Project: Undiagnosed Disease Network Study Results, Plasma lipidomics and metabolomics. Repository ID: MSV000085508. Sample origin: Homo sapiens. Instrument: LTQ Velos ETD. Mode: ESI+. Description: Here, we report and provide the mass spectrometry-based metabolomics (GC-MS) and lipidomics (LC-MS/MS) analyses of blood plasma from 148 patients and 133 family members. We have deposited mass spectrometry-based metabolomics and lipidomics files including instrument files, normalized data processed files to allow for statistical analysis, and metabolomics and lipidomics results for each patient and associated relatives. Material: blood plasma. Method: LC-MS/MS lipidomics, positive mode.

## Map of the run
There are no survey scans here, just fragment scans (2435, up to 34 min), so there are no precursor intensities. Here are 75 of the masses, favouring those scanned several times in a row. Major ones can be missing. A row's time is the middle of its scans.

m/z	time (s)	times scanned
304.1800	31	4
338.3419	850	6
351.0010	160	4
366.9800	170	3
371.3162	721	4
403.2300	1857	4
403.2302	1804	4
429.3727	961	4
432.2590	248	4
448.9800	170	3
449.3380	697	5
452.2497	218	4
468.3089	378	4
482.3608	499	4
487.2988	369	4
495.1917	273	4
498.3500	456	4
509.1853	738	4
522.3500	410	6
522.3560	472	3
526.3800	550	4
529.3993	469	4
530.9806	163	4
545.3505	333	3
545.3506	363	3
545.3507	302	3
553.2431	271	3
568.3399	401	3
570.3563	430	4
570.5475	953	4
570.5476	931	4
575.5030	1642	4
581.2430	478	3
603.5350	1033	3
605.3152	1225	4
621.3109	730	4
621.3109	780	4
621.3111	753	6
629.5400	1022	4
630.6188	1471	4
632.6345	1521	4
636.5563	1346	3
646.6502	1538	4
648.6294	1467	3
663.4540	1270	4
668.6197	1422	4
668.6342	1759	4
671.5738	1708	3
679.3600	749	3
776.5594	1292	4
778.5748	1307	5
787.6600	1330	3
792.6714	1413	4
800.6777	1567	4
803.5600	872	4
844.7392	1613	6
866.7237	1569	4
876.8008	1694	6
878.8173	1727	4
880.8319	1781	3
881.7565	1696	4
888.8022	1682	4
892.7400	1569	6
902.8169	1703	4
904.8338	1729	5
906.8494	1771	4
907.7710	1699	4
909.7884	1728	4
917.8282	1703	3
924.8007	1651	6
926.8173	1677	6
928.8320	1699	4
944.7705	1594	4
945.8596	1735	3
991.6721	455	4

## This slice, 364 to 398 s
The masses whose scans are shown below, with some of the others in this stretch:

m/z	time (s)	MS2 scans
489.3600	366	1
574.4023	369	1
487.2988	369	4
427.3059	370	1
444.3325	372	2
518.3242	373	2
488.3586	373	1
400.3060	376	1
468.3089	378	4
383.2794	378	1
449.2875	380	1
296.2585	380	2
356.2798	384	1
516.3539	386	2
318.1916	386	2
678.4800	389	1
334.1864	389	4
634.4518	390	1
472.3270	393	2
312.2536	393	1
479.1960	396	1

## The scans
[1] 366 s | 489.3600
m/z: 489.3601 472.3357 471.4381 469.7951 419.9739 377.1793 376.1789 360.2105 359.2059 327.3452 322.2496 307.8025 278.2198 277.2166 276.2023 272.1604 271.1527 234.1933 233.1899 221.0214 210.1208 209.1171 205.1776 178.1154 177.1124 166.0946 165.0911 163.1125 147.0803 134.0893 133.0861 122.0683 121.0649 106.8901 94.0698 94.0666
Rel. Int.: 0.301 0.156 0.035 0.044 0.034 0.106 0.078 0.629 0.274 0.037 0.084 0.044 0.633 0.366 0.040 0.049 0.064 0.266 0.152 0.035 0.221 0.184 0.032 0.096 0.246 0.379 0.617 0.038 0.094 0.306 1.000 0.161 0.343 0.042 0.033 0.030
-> Ion formula C26H50NO7+; adduct and structure open. What was isolated is the M+1 isotope of that ion.

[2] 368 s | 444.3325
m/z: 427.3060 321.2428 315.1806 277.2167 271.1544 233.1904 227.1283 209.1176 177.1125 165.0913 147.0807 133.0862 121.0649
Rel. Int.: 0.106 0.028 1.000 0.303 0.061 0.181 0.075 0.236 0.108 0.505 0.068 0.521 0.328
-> Likely CC(C)(C)CC(C)(C)c1ccc(OCCOCCOCCOCCOCCO)cc1 (C24H42O6, [M+NH4]+). (p = 0.71). Likely class: Benzene and substituted derivatives.
Fragment ions:
  m/z 121.0649 C8H9O+
  m/z 147.0807 C10H11O+
  m/z 165.0913 C10H13O2+
  m/z 209.1176 C12H17O3+
  m/z 227.1283 C12H19O4+
  m/z 233.1904 C16H25O+ from *CCOc1ccc(C(C)(C)CC(C)(C)C)cc1
  m/z 271.1544 C14H23O5+
  m/z 315.1806 C16H27O6+ from *c1ccc(OCCOCCOCCOCCOCCO)cc1
  m/z 427.3060 C24H43O6+
Candidates for C24H42O6 [M+NH4]+, with the chance of each:
  CC(C)(C)CC(C)(C)c1ccc(OCCOCCOCCOCCOCCO)cc1, p=0.71
  CCCCCC(C)(C)c1ccc(OCCOCCOCCOCCOCCO)cc1, p=0.04
  not listed, p=0.25

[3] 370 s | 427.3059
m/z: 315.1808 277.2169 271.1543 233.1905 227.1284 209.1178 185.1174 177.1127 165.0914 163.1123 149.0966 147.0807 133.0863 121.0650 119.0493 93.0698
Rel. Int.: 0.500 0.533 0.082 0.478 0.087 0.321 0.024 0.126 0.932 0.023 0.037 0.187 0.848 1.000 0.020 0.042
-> Appears at about the same time as scan 2, and the two masses fit one molecule, C24H42O6, as [M+NH4]+ there and [M+H]+ here. [M+H]+ of C24H42O6; best candidate, uncertain: CC(C)(C)CC(C)(C)c1ccc(OCCOCCOCCOCCOCCO)cc1. (p = 0.69). Likely class: Benzene and substituted derivatives.
Fragment ions:
  m/z 93.0698 C7H9+
  m/z 121.0650 C8H9O+
  m/z 147.0807 C10H11O+
  m/z 165.0914 C10H13O2+
  m/z 209.1178 C12H17O3+
  m/z 227.1284 C12H19O4+
  m/z 233.1905 C16H25O+
  m/z 271.1543 C14H23O5+
  m/z 277.2169 C18H29O2+
  m/z 315.1808 C16H27O6+
Candidates for C24H42O6 [M+H]+, with the chance of each:
  CC(C)(C)CC(C)(C)c1ccc(OCCOCCOCCOCCOCCO)cc1, p=0.69
  CCCCCC(C)(C)c1ccc(OCCOCCOCCOCCOCCO)cc1, p=0.04
  not listed, p=0.27

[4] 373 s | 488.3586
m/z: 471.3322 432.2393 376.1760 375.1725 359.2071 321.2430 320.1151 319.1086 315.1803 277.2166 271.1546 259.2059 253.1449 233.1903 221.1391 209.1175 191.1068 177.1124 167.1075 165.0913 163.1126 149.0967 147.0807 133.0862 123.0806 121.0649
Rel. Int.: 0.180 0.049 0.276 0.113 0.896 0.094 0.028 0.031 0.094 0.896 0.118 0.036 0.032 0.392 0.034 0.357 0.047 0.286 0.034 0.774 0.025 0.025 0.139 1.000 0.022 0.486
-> Likely CC(C)(C)CC(C)(C)c1ccc(OCCOCCOCCOCCOCCOCCO)cc1 (C26H46O7, [M+NH4]+). (p = 0.73). Likely class: Benzene and substituted derivatives.
Fragment ions:
  m/z 121.0649 C8H9O+
  m/z 147.0807 C10H11O+
  m/z 165.0913 C10H13O2+
  m/z 191.1068 C12H15O2+
  m/z 209.1175 C12H17O3+
  m/z 233.1903 C16H25O+ from *CCOc1ccc(C(C)(C)CC(C)(C)C)cc1
  m/z 271.1546 C14H23O5+
  m/z 315.1803 C16H27O6+
  m/z 359.2071 C18H31O7+ from *c1ccc(OCCOCCOCCOCCOCCOCCO)cc1
  m/z 471.3322 C26H47O7+
Candidates for C26H46O7 [M+NH4]+, with the chance of each:
  CC(C)(C)CC(C)(C)c1ccc(OCCOCCOCCOCCOCCOCCO)cc1, p=0.73
  not listed, p=0.27

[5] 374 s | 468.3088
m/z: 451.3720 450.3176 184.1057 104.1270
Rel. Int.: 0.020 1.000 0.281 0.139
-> Ion formula probably C22H47NO7P+. Much of the strong signal is not assigned to this ion.

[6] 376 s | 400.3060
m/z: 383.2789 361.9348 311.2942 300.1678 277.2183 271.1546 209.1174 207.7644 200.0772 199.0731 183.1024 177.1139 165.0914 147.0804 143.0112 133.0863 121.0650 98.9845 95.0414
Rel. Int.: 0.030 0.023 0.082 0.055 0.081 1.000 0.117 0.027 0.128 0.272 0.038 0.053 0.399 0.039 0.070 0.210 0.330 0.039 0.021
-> Likely Triton X-45(n=4), CC(C)(C)CC(C)(C)c1ccc(OCCOCCOCCOCCO)cc1 (C22H38O5, [M+NH4]+). (p = 0.70). Likely class: Benzene and substituted derivatives.
Fragment ions:
  m/z 121.0650 C8H9O+
  m/z 165.0914 C10H13O2+
  m/z 209.1174 C12H17O3+
  m/z 271.1546 C14H23O5+ from *c1ccc(OCCOCCOCCOCCO)cc1
  m/z 311.2942 C20H39O2+
Candidates for C22H38O5 [M+NH4]+, with the chance of each:
  Triton X-45(n=4), CC(C)(C)CC(C)(C)c1ccc(OCCOCCOCCOCCO)cc1, p=0.70
  not listed, p=0.30

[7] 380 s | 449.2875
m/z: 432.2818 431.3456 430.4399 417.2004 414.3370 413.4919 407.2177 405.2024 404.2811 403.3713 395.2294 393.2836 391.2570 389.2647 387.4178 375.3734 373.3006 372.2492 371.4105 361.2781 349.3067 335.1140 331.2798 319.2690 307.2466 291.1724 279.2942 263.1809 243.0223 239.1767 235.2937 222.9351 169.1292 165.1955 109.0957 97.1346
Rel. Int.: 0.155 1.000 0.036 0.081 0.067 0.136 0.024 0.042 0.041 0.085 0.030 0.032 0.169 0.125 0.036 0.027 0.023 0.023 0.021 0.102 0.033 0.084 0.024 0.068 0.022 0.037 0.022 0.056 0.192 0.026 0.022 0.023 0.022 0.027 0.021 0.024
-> Ion formula C24H42NaO6+; adduct and structure open. This ion alone may not settle the call.

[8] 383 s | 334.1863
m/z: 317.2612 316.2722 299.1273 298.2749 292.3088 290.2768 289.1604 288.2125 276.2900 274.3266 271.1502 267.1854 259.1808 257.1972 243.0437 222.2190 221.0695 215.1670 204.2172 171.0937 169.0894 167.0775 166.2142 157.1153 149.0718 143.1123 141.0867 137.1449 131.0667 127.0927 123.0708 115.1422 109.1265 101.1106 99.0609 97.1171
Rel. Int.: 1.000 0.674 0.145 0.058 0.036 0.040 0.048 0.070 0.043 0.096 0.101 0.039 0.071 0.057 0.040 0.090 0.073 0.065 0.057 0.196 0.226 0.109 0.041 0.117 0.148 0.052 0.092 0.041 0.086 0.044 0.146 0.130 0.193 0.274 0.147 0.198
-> Ion formula C15H28NO7+; adduct and structure open. This scan alone may not settle the call.

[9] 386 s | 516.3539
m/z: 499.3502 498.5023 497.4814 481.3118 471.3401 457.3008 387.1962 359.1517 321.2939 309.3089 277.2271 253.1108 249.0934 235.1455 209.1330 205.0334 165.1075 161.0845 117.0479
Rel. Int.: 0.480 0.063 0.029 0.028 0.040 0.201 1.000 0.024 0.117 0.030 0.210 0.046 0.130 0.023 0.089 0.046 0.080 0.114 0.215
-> Ion formula C27H50NO8+; adduct and structure open. This scan alone may not settle the call.

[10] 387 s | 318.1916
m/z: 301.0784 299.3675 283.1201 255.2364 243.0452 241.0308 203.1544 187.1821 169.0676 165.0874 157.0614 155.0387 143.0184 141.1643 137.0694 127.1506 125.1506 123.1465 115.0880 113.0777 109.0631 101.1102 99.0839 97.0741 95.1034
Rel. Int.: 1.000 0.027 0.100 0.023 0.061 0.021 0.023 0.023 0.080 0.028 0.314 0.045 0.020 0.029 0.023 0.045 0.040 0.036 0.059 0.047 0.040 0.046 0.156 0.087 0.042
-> Ion formula probably C15H28NO6+. This scan alone may not settle the call. Much of the strong signal is not assigned to this ion.

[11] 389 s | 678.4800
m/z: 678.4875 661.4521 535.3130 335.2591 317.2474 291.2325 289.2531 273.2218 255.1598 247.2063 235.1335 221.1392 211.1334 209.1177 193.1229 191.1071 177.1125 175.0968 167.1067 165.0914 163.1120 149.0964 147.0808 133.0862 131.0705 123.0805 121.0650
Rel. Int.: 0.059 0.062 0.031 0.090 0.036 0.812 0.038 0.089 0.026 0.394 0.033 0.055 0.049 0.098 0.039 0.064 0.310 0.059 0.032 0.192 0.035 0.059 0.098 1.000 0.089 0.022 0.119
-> Tentatively CCCCCCCCCc1ccc(OCCOCCOCCOCCOCCOCCOCCOCCOCCOCCO)cc1 or a related isomer (C35H64O11, [M+NH4]+). (p = 0.53). Likely class: Phenol ethers.
Fragment ions:
  m/z 121.0650 C8H9O+
  m/z 131.0705 C6H11O3+
  m/z 133.0862 C6H13O3+
  m/z 147.0808 C10H11O+
  m/z 149.0964 C10H13O+
  m/z 165.0914 C10H13O2+
  m/z 175.0968 C8H15O4+
  m/z 177.1125 C8H17O4+
  m/z 191.1071 C12H15O2+
  m/z 209.1177 C12H17O3+
  m/z 211.1334 C12H19O3+
  m/z 221.1392 C10H21O5+
  m/z 247.2063 C17H27O+
  m/z 273.2218 C19H29O+
  m/z 291.2325 C19H31O2+
  m/z 335.2591 C21H35O3+
  m/z 661.4521 C35H65O11+
  m/z 678.4875 C35H68NO11+ precursor
Candidates for C35H64O11 [M+NH4]+, with the chance of each:
  CCCCCCCCCc1ccc(OCCOCCOCCOCCOCCOCCOCCOCCOCCOCCO)cc1, p=0.34
  CC(C)CC(C)CC(C)c1ccc(OCCOCCOCCOCCOCCOCCOCCOCCOCCOCCO)cc1, p=0.06
  CCC(C)CCC(CC)c1ccc(OCCOCCOCCOCCOCCOCCOCCOCCOCCOCCO)cc1, p=0.06
  CCCCCCC(C)(C)c1ccc(OCCOCCOCCOCCOCCOCCOCCOCCOCCOCCO)cc1, p=0.04
  CC(C)CCCCCCc1ccc(OCCOCCOCCOCCOCCOCCOCCOCCOCCOCCO)cc1, p=0.03
  not listed, p=0.47

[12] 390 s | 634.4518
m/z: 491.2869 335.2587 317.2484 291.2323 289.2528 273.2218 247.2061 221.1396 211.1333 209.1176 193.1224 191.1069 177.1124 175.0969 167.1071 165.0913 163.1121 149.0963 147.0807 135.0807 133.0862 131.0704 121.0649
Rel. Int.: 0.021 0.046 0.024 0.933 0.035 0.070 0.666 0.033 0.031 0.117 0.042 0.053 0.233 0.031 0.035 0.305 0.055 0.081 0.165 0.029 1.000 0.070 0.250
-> [M+NH4]+ of C33H60O10; best candidate, uncertain: Nonoxynol-9, CCCCCCCCCc1ccc(OCCOCCOCCOCCOCCOCCOCCOCCOCCO)cc1. (p = 0.52). Likely class: Phenol ethers.
Fragment ions:
  m/z 121.0649 C8H9O+
  m/z 131.0704 C6H11O3+
  m/z 133.0862 C6H13O3+
  m/z 147.0807 C10H11O+
  m/z 149.0963 C10H13O+
  m/z 163.1121 C11H15O+
  m/z 165.0913 C10H13O2+
  m/z 177.1124 C8H17O4+
  m/z 191.1069 C12H15O2+
  m/z 193.1224 C12H17O2+
  m/z 209.1176 C12H17O3+
  m/z 247.2061 C17H27O+
  m/z 273.2218 C19H29O+
  m/z 291.2323 C19H31O2+
  m/z 335.2587 C21H35O3+
Candidates for C33H60O10 [M+NH4]+, with the chance of each:
  Nonoxynol-9, CCCCCCCCCc1ccc(OCCOCCOCCOCCOCCOCCOCCOCCOCCO)cc1, p=0.52
  CCC(C)CCC(CC)c1ccc(OCCOCCOCCOCCOCCOCCOCCOCCOCCO)cc1, p=0.07
  CCC(C)CC(C)(CC)c1ccc(OCCOCCOCCOCCOCCOCCOCCOCCOCCO)cc1, p=0.06
  CCCCCCC(C)(C)c1ccc(OCCOCCOCCOCCOCCOCCOCCOCCOCCO)cc1, p=0.05
  not listed, p=0.30

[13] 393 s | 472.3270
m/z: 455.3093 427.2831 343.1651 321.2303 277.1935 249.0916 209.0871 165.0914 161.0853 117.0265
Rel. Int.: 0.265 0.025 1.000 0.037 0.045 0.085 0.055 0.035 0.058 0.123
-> Ion formula C25H46NO7+; adduct and structure open. This scan alone may not settle the call.

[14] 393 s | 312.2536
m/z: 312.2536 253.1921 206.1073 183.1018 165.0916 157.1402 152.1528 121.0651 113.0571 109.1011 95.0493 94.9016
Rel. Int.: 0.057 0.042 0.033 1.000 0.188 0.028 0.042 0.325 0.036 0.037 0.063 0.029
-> Likely NP-40, CC(C)(C)CC(C)(C)c1ccc(OCCOCCO)cc1 (C18H30O3, [M+NH4]+). (p = 0.75).
Fragment ions:
  m/z 95.0493 C6H7O+
  m/z 121.0651 C8H9O+
  m/z 165.0916 C10H13O2+
  m/z 183.1018 C10H15O3+ from *c1ccc(OCCOCCO)cc1
  m/z 312.2536 C18H34NO3+ precursor
Candidates for C18H30O3 [M+NH4]+, with the chance of each:
  NP-40, CC(C)(C)CC(C)(C)c1ccc(OCCOCCO)cc1, p=0.75
  not listed, p=0.25

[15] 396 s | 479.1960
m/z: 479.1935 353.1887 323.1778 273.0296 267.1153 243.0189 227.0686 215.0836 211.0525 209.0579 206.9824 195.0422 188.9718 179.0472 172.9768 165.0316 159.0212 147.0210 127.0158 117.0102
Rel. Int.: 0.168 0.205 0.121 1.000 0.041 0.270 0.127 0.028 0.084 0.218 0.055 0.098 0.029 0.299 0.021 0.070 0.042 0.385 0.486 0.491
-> Ion C21H37O8P2+, likely [M+H]+ of C21H36O8P2; structure open. (p = 0.81).
Fragment ions:
  m/z 127.0158 C2H8O4P+
  m/z 147.0210 C5H8O3P+
  m/z 159.0212 C6H8O3P+
  m/z 165.0316 C5H10O4P+
  m/z 179.0472 C6H12O4P+
  m/z 195.0422 C6H12O5P+
  m/z 206.9824 C2H9O7P2+
  m/z 209.0579 C7H14O5P+
  m/z 211.0525 C10H12O3P+
  m/z 243.0189 C6H13O6P2+
  m/z 267.1153 C14H20O3P+
  m/z 273.0296 C7H15O7P2+
  m/z 323.1778 C18H28O3P+
  m/z 353.1887 C19H30O4P+
  m/z 479.1935 C21H37O8P2+ precursor
Candidates for C21H36O8P2 [M+H]+, with the chance of each:
  COP(=O)(OC)OCC1(CO)COP(Oc2ccc(C(C)(C)C)cc2C(C)(C)C)OC1 (in silico), p=0.13
  not listed, p=0.87

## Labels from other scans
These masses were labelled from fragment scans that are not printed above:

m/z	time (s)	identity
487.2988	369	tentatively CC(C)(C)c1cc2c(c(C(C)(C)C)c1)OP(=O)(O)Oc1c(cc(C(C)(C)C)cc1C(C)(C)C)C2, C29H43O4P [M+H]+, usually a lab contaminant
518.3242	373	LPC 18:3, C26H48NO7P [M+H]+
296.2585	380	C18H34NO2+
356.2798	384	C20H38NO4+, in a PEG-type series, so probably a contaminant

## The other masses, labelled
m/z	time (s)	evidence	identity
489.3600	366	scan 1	perhaps an isotope peak of C26H50NO7+
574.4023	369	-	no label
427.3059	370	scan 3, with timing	probably [M+H]+ of the molecule that gives 444.3325 (likely CC(C)(C)CC(C)(C)c1ccc(OCCOCCOCCOCCOCCO)cc1), usually a lab contaminant
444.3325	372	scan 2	likely CC(C)(C)CC(C)(C)c1ccc(OCCOCCOCCOCCOCCO)cc1, C24H42O6 [M+NH4]+, usually a lab contaminant
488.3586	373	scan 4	likely CC(C)(C)CC(C)(C)c1ccc(OCCOCCOCCOCCOCCOCCO)cc1, C26H46O7 [M+NH4]+, usually a lab contaminant
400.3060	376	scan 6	likely Triton X-45(n=4), C22H38O5 [M+NH4]+, usually a lab contaminant
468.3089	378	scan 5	tentatively C22H47NO7P+ (the spectrum may be mixed)
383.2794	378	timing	probably [M+H]+ of the molecule that gives 400.3060 (likely Triton X-45(n=4)), usually a lab contaminant
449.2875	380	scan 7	probably C24H42NaO6+
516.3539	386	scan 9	probably C27H50NO8+
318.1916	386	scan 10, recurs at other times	tentatively C15H28NO6+ (the spectrum may be mixed) (perhaps background, or a peak's tail)
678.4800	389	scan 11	tentatively CCCCCCCCCc1ccc(OCCOCCOCCOCCOCCOCCOCCOCCOCCOCCO)cc1 or an isomer, C35H64O11 [M+NH4]+, usually a lab contaminant
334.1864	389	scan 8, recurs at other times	probably C15H28NO7+ (perhaps background, or a peak's tail)
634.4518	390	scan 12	tentatively Nonoxynol-9, C33H60O10 [M+NH4]+, usually a lab contaminant
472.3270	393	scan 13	probably C25H46NO7+
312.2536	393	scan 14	likely NP-40, C18H30O3 [M+NH4]+, usually a lab contaminant
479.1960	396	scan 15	probably C21H36O8P2 [M+H]+

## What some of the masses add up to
- At 372 s, 2 masses probably come from one molecule, likely CC(C)(C)CC(C)(C)c1ccc(OCCOCCOCCOCCOCCO)cc1 (C24H42O6), usually a lab contaminant: 444.3325 [M+NH4]+ and 427.3059 [M+H]+.
- At 376 s, 2 masses probably come from one molecule, likely Triton X-45(n=4) (C22H38O5), usually a lab contaminant: 400.3060 [M+NH4]+ and 383.2794 [M+H]+.